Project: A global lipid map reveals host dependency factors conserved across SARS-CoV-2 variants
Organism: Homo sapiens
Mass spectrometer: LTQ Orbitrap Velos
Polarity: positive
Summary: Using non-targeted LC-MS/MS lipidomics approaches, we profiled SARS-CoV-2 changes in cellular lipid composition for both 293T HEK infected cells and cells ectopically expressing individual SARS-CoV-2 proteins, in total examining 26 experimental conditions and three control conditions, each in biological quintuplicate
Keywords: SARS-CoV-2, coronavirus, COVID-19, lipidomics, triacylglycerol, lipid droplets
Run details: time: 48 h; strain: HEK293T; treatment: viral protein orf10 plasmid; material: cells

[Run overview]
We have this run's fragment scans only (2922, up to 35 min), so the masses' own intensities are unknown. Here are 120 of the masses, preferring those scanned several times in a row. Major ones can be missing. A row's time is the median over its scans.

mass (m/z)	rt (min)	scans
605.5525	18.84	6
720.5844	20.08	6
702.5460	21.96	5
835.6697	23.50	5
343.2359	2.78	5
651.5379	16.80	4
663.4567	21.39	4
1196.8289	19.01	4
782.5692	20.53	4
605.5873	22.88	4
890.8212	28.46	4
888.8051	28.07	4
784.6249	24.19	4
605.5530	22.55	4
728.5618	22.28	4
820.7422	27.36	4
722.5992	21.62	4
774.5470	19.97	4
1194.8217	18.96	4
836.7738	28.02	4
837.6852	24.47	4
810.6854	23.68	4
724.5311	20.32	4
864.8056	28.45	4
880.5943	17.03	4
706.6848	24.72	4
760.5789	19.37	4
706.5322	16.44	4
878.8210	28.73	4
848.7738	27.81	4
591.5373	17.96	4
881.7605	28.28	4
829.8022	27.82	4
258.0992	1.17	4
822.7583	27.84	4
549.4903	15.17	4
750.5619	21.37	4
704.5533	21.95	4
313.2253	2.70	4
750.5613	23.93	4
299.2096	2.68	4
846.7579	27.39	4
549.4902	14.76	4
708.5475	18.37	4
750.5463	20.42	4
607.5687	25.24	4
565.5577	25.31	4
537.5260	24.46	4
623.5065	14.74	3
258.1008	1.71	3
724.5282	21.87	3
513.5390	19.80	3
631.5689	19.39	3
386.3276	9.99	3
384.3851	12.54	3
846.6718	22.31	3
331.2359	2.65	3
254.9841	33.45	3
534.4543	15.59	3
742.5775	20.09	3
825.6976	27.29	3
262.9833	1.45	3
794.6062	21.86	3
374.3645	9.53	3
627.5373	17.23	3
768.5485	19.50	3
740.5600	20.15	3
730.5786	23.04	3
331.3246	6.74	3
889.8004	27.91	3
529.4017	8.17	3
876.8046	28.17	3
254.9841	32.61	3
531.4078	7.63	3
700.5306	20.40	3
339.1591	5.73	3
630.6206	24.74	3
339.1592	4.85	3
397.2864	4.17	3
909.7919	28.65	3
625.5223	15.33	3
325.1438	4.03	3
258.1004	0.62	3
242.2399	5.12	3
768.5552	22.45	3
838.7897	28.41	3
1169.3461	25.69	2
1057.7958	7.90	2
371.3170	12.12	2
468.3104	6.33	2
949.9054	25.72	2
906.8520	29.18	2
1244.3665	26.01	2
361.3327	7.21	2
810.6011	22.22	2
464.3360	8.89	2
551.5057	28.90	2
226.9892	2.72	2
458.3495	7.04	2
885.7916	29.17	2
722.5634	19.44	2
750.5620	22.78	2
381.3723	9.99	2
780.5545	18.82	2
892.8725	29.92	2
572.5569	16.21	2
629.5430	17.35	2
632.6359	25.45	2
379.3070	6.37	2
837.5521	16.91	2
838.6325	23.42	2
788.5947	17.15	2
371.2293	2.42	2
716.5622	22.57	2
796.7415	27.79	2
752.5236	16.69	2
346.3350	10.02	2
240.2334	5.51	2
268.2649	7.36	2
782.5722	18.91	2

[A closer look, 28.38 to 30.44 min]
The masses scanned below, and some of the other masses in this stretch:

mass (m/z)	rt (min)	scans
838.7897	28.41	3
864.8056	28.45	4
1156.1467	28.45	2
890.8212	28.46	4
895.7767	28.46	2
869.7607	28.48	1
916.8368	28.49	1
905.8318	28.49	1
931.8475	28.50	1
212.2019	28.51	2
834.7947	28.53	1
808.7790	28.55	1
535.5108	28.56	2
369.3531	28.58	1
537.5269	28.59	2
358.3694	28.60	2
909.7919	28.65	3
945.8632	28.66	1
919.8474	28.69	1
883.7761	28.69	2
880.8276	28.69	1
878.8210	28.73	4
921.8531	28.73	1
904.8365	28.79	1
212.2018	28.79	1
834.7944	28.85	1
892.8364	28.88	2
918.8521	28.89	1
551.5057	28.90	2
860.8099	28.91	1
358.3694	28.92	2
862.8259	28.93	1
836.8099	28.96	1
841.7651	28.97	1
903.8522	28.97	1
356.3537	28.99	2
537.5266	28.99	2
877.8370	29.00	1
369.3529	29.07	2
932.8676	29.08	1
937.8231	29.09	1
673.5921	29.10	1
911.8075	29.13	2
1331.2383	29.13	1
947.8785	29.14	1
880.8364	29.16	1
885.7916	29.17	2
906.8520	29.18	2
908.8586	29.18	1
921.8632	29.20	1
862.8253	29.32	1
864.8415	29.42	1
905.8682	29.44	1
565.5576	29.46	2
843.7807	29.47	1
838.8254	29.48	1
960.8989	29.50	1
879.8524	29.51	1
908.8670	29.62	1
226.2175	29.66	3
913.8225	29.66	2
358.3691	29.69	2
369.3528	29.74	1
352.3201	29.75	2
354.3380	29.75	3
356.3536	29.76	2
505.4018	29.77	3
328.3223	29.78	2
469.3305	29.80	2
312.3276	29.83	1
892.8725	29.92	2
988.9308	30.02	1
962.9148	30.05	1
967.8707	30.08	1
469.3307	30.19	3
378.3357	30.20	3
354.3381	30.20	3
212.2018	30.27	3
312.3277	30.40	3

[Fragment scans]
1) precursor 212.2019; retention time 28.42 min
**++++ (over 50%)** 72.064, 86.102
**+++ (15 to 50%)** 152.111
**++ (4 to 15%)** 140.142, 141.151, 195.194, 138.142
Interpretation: Ion formula probably C13H26NO+. A better scan would help confirm this. Much of the strong signal is not assigned to this ion.

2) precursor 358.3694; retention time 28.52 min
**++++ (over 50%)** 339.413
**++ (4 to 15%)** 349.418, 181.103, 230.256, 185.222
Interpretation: Composition C22H48NO2+; not identified further. Much of the strong signal is not assigned to this ion.

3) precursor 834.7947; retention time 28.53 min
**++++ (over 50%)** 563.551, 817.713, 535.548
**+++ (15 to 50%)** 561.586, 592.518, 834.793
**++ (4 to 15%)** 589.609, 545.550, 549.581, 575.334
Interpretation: Ion formula probably C53H104NO5+.

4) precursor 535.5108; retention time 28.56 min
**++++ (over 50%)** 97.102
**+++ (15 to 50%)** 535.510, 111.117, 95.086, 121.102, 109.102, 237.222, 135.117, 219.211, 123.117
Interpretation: Ion formula probably C35H67O3+.
Peak formulas, by exact mass:
  535.510 = C35H67O3+ precursor
  237.222 = C16H29O+
  219.211 = C16H27+
  135.117 = C10H15+
  123.117 = C9H15+
  121.102 = C9H13+
  111.117 = C8H15+
  109.102 = C8H13+
  97.102 = C7H13+
  95.086 = C7H11+

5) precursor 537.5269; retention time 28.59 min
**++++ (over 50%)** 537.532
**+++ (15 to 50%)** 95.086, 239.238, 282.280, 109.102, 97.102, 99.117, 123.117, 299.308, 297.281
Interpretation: Fragments with one fitting formula: 123.117 C9H15+, 109.102 C8H13+, 99.117 C7H15+, 97.102 C7H13+, 95.086 C7H11+. Formula: undetermined. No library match.

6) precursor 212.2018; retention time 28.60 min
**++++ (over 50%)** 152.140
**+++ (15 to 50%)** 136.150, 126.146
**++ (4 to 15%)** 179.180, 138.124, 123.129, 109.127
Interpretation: Ion formula probably C13H26NO+. Much of the strong signal is not assigned to this ion.

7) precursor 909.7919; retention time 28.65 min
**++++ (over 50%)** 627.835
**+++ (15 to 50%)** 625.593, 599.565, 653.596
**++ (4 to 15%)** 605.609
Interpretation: Composition C57H106NaO6+; not identified further. A better scan would help confirm this.

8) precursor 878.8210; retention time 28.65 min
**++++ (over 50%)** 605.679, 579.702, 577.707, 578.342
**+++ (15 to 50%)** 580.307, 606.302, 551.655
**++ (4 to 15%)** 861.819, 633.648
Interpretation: Ion formula probably C55H108NO6+.

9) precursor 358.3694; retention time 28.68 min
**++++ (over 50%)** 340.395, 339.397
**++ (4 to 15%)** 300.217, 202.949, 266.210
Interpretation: Ion formula probably C22H48NO2+. Much of the strong signal is not assigned to this ion.

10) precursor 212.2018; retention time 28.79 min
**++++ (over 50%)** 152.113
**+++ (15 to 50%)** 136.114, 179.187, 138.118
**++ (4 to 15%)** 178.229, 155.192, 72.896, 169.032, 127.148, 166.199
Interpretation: Ion formula probably C13H26NO+. Much of the strong signal is not assigned to this ion.

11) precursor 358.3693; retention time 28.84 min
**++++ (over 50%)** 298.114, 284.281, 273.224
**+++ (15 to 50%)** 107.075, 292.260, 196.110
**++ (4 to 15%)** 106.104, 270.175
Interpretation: Ion formula probably C22H48NO2+. Much of the strong signal is not assigned to this ion.

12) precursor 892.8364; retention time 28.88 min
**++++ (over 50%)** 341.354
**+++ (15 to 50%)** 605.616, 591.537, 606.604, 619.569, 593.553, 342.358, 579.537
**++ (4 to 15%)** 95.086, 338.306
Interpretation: [M+NH4]+ of TG 53:1, C56H106O6 (rule-based lipid annotation).
Peak formulas, by exact mass:
  619.569 = C40H75O4+
  593.553 = C38H73O4+
  591.537 = C38H71O4+
  579.537 = C37H71O4+
  338.306 = C21H40NO2+
  95.086 = C7H11+

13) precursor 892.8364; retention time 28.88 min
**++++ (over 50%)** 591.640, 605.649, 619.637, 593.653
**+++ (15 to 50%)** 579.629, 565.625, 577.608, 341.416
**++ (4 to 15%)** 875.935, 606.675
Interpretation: Ion formula probably C56H110NO6+.

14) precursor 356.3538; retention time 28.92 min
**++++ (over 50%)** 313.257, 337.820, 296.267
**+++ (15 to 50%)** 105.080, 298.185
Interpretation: Composition C22H46NO2+; not identified further. Much of the strong signal is not assigned to this ion.

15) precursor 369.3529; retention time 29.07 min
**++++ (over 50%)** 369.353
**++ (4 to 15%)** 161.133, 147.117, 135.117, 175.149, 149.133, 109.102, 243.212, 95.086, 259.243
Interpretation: Composition C27H45+; not identified further.
Peak formulas, by exact mass:
  369.353 = C27H45+ precursor
  259.243 = C19H31+
  243.212 = C18H27+
  175.149 = C13H19+
  161.133 = C12H17+
  149.133 = C11H17+
  147.117 = C11H15+
  135.117 = C10H15+
  109.102 = C8H13+
  95.086 = C7H11+

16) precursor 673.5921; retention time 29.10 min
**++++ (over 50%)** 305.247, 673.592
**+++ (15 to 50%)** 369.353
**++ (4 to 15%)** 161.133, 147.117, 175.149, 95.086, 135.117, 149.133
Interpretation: C45H78NaO2+; most likely C45H78O2 as [M+Na]+. No structure assigned. Likely class: Steroids and steroid derivatives.
Peak formulas, by exact mass:
  673.592 = C45H78NaO2+ precursor
  369.353 = C27H45+
  305.247 = C18H34NaO2+
  175.149 = C13H19+
  161.133 = C12H17+
  149.133 = C11H17+
  147.117 = C11H15+
  135.117 = C10H15+
  95.086 = C7H11+

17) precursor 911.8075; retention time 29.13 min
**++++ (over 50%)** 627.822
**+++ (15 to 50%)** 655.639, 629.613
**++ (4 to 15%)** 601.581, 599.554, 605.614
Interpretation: Composition C57H108NaO6+; not identified further. A better scan would help confirm this. Much of the strong signal is not assigned to this ion.

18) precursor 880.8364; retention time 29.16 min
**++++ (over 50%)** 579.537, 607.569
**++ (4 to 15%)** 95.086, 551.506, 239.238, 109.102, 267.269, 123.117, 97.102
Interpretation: Level 3: TG 52:0 | C55H106O6 | [M+NH4]+.
Peak formulas, by exact mass:
  607.569 = C39H75O4+
  579.537 = C37H71O4+
  551.506 = C35H67O4+
  267.269 = C18H35O+
  239.238 = C16H31O+
  123.117 = C9H15+
  109.102 = C8H13+
  97.102 = C7H13+
  95.086 = C7H11+

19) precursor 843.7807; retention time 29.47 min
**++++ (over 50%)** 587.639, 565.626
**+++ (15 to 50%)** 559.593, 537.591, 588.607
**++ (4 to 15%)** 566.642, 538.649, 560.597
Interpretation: Ion formula probably C53H104NaO5+. This ion alone may not settle the call.

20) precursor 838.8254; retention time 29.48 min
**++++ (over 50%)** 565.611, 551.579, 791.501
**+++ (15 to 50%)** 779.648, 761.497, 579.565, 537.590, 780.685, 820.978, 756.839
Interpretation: Ion formula probably C53H108NO5+.

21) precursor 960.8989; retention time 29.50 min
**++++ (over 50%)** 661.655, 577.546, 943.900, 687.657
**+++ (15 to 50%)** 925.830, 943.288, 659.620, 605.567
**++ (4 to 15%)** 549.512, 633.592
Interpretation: Ion formula probably C61H118NO6+.
Peak formulas, by exact mass:
  943.900 = C61H117NO5+•
  687.657 = C45H85NO3+•
  659.620 = C40H83O6+

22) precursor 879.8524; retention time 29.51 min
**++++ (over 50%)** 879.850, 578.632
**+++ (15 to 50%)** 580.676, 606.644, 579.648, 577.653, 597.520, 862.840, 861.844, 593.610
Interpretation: Ion formula probably C55H111N2O5+. This ion alone may not settle the call.

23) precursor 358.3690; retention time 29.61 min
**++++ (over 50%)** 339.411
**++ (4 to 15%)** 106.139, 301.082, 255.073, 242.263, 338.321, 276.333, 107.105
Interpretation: Ion formula probably C22H48NO2+. Much of the strong signal is not assigned to this ion.

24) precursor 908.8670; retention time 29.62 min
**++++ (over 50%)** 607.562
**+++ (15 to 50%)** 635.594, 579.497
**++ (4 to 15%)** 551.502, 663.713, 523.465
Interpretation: Ion formula probably C57H114NO6+.

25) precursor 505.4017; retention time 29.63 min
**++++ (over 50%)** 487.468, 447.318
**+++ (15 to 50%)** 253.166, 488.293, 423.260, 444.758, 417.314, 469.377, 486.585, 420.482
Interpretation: Ion formula probably C30H53N2O4+. A better scan would help confirm this. Much of the strong signal is not assigned to this ion.

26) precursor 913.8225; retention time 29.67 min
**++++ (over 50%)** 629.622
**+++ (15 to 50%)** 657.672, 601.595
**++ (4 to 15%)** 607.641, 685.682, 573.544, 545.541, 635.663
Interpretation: Ion formula probably C57H110NaO6+.
Peak formulas, by exact mass:
  629.622 = C41H82NaO2+
  607.641 = C41H83O2+
  601.595 = C41H77O2+

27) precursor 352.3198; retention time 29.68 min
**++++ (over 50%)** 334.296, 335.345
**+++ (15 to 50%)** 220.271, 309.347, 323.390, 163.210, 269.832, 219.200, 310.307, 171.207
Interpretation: Ion formula probably C20H43NNaO2+. This ion alone may not settle the call. Much of the strong signal is not assigned to this ion.

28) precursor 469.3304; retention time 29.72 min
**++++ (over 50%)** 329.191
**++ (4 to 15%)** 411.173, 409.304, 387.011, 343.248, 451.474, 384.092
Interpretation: Ion formula probably C28H46NaO4+. A better scan would help confirm this. Much of the strong signal is not assigned to this ion.

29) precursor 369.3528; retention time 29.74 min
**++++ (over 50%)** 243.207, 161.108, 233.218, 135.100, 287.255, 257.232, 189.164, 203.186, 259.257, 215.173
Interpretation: Composition C27H45+; not identified further. A better scan would help confirm this. Much of the strong signal is not assigned to this ion.

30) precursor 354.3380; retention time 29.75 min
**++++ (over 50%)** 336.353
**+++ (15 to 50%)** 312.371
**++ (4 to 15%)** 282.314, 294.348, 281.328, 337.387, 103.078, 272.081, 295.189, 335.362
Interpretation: Composition C22H44NO2+; not identified further. A better scan would help confirm this. Much of the strong signal is not assigned to this ion.

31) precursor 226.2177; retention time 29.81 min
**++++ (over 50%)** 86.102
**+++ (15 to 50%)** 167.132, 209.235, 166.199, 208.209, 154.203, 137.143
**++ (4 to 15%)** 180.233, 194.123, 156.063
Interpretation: Ion formula probably C14H28NO+. A better scan would help confirm this. Much of the strong signal is not assigned to this ion.

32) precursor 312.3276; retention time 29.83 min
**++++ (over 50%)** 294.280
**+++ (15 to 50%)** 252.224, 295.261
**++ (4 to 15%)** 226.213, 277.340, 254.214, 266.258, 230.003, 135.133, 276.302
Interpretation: Composition C20H42NO+; not identified further. A better scan would help confirm this. Much of the strong signal is not assigned to this ion.

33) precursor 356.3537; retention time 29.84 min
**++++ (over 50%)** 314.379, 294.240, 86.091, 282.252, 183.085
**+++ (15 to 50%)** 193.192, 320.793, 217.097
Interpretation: Ion formula probably C22H46NO2+. Much of the strong signal is not assigned to this ion.

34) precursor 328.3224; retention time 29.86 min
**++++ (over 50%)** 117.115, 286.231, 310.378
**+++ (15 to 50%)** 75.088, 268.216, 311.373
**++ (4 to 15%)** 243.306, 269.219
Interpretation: Composition C20H42NO2+; not identified further. Much of the strong signal is not assigned to this ion.

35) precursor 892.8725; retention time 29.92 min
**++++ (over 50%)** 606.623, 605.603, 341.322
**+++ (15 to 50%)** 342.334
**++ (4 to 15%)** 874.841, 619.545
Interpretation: Ion formula probably C57H114NO5+. A better scan would help confirm this.
Peak formulas, by exact mass:
  606.623 = C40H80NO2+
  341.322 = C25H41+

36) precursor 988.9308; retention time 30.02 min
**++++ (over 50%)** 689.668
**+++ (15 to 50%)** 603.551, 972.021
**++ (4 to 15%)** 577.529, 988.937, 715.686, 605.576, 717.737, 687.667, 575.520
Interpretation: Composition C63H122NO6+; not identified further. A better scan would help confirm this.

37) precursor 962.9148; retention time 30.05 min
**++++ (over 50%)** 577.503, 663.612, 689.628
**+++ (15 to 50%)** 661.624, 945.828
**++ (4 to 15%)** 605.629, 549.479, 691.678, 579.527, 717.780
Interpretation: Ion formula probably C61H120NO6+. A better scan would help confirm this.

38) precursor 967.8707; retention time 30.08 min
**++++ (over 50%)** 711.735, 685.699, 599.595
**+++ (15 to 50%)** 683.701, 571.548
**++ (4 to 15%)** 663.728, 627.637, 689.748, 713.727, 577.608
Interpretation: Composition C61H116NaO6+; not identified further. This ion alone may not settle the call.

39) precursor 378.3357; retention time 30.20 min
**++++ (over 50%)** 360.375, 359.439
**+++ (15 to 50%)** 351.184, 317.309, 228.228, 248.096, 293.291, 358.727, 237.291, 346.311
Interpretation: Composition C22H45NNaO2+; not identified further. This ion alone may not settle the call. Much of the strong signal is not assigned to this ion.

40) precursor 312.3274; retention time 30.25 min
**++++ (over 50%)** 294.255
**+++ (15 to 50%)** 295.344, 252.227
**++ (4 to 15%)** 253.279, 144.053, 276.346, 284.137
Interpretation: Ion formula probably C20H42NO+. Much of the strong signal is not assigned to this ion.

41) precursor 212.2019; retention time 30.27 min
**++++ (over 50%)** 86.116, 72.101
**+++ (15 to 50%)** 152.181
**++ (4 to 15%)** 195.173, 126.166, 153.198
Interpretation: Ion formula probably C13H26NO+. A better scan would help confirm this. Much of the strong signal is not assigned to this ion.

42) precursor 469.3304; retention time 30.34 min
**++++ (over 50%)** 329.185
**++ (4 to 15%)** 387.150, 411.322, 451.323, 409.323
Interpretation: Ion formula probably C28H46NaO4+. A better scan would help confirm this. Much of the strong signal is not assigned to this ion.

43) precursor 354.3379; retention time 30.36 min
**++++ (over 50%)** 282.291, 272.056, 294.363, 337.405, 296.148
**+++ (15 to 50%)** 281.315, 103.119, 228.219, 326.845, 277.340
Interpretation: Composition C22H44NO2+; not identified further. A better scan would help confirm this. Much of the strong signal is not assigned to this ion.

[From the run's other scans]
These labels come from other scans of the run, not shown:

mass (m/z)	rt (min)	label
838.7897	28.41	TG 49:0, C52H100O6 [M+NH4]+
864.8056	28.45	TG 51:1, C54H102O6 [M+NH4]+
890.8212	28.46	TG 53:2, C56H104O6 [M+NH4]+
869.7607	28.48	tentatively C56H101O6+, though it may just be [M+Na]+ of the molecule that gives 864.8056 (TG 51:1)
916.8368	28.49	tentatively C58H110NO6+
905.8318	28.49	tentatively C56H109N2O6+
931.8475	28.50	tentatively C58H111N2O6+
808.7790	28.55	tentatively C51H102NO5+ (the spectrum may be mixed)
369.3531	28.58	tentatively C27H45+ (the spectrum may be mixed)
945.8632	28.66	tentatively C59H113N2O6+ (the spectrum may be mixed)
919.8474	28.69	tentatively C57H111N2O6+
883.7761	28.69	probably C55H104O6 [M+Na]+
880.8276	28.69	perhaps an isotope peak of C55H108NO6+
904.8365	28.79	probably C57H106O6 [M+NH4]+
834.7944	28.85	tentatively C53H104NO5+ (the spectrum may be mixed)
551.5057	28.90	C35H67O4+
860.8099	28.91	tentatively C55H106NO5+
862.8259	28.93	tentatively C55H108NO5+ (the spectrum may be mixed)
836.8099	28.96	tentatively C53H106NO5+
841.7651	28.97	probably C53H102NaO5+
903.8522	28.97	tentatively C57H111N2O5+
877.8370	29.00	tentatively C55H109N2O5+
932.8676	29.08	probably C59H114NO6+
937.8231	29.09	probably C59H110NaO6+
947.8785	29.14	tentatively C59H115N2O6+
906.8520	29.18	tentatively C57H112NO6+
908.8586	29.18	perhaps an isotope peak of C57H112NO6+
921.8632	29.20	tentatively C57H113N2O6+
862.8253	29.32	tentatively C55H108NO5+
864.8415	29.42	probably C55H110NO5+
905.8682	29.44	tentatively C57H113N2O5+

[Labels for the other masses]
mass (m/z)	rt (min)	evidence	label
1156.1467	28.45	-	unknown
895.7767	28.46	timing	probably [M+Na]+ of the molecule that gives 890.8212 (TG 53:2)
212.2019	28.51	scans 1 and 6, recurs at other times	tentatively C13H26NO+ (the spectrum may be mixed) (perhaps background, or a peak's tail)
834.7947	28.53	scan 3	tentatively C53H104NO5+
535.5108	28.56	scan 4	tentatively C35H67O3+
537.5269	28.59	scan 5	unknown
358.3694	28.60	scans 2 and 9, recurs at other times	probably C22H48NO2+ (the spectrum may be mixed) (perhaps background, or a peak's tail)
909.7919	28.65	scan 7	probably C57H106NaO6+
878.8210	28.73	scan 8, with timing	probably [M+NH4]+ of the molecule that gives 883.7761 (C55H104O6)
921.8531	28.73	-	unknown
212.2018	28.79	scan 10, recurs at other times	tentatively C13H26NO+ (the spectrum may be mixed) (perhaps background, or a peak's tail)
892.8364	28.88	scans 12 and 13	TG 53:1, C56H106O6 [M+NH4]+
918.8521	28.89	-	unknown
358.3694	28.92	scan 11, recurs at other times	tentatively C22H48NO2+ (the spectrum may be mixed) (perhaps background, or a peak's tail)
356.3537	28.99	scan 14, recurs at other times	probably C22H46NO2+ (the spectrum may be mixed) (perhaps background, or a peak's tail)
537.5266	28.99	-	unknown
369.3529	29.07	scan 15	C27H45+
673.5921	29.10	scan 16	probably C45H78O2 [M+Na]+
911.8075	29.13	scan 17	probably C57H108NaO6+ (the spectrum may be mixed)
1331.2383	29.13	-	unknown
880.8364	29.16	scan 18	TG 52:0, C55H106O6 [M+NH4]+
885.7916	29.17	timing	probably [M+Na]+ of the molecule that gives 880.8364 (TG 52:0)
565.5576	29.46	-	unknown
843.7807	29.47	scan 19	tentatively C53H104NaO5+
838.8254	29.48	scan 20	tentatively C53H108NO5+
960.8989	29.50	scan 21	tentatively C61H118NO6+
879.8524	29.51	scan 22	tentatively C55H111N2O5+
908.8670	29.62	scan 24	tentatively C57H114NO6+
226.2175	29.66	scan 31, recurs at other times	tentatively C14H28NO+ (the spectrum may be mixed) (perhaps background, or a peak's tail)
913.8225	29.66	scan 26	tentatively C57H110NaO6+
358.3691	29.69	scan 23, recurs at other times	tentatively C22H48NO2+ (the spectrum may be mixed) (perhaps background, or a peak's tail)
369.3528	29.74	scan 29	probably C27H45+ (the spectrum may be mixed)
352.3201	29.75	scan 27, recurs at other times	tentatively C20H43NNaO2+ (the spectrum may be mixed) (perhaps background, or a peak's tail)
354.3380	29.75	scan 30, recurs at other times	probably C22H44NO2+ (the spectrum may be mixed) (perhaps background, or a peak's tail)
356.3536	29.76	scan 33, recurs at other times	tentatively C22H46NO2+ (the spectrum may be mixed) (perhaps background, or a peak's tail)
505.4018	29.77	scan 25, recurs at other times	tentatively C30H53N2O4+ (the spectrum may be mixed) (perhaps background, or a peak's tail)
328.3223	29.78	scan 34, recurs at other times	probably C20H42NO2+ (the spectrum may be mixed) (perhaps background, or a peak's tail)
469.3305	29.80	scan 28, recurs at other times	tentatively C28H46NaO4+ (the spectrum may be mixed) (perhaps background, or a peak's tail)
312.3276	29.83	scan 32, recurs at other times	probably C20H42NO+ (the spectrum may be mixed) (perhaps background, or a peak's tail)
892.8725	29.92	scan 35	tentatively C57H114NO5+
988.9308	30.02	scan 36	probably C63H122NO6+
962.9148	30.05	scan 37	tentatively C61H120NO6+
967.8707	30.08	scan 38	probably C61H116NaO6+
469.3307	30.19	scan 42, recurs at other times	tentatively C28H46NaO4+ (the spectrum may be mixed) (perhaps background, or a peak's tail)
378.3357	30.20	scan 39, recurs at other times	probably C22H45NNaO2+ (the spectrum may be mixed) (perhaps background, or a peak's tail)
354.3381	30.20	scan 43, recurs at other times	probably C22H44NO2+ (the spectrum may be mixed) (perhaps background, or a peak's tail)
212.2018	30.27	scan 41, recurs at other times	tentatively C13H26NO+ (the spectrum may be mixed) (perhaps background, or a peak's tail)
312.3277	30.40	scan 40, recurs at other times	tentatively C20H42NO+ (the spectrum may be mixed) (perhaps background, or a peak's tail)

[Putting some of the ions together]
- At 28.46 min, 2 masses probably come from one molecule, TG 53:2 (C56H104O6): 890.8212 [M+NH4]+ and 895.7767 [M+Na]+.
- At 28.69 min, 2 masses probably come from one molecule, C55H104O6: 883.7761 [M+Na]+ and 878.8210 [M+NH4]+.
- At 29.16 min, 2 masses probably come from one molecule, TG 52:0 (C55H106O6): 880.8364 [M+NH4]+ and 885.7916 [M+Na]+.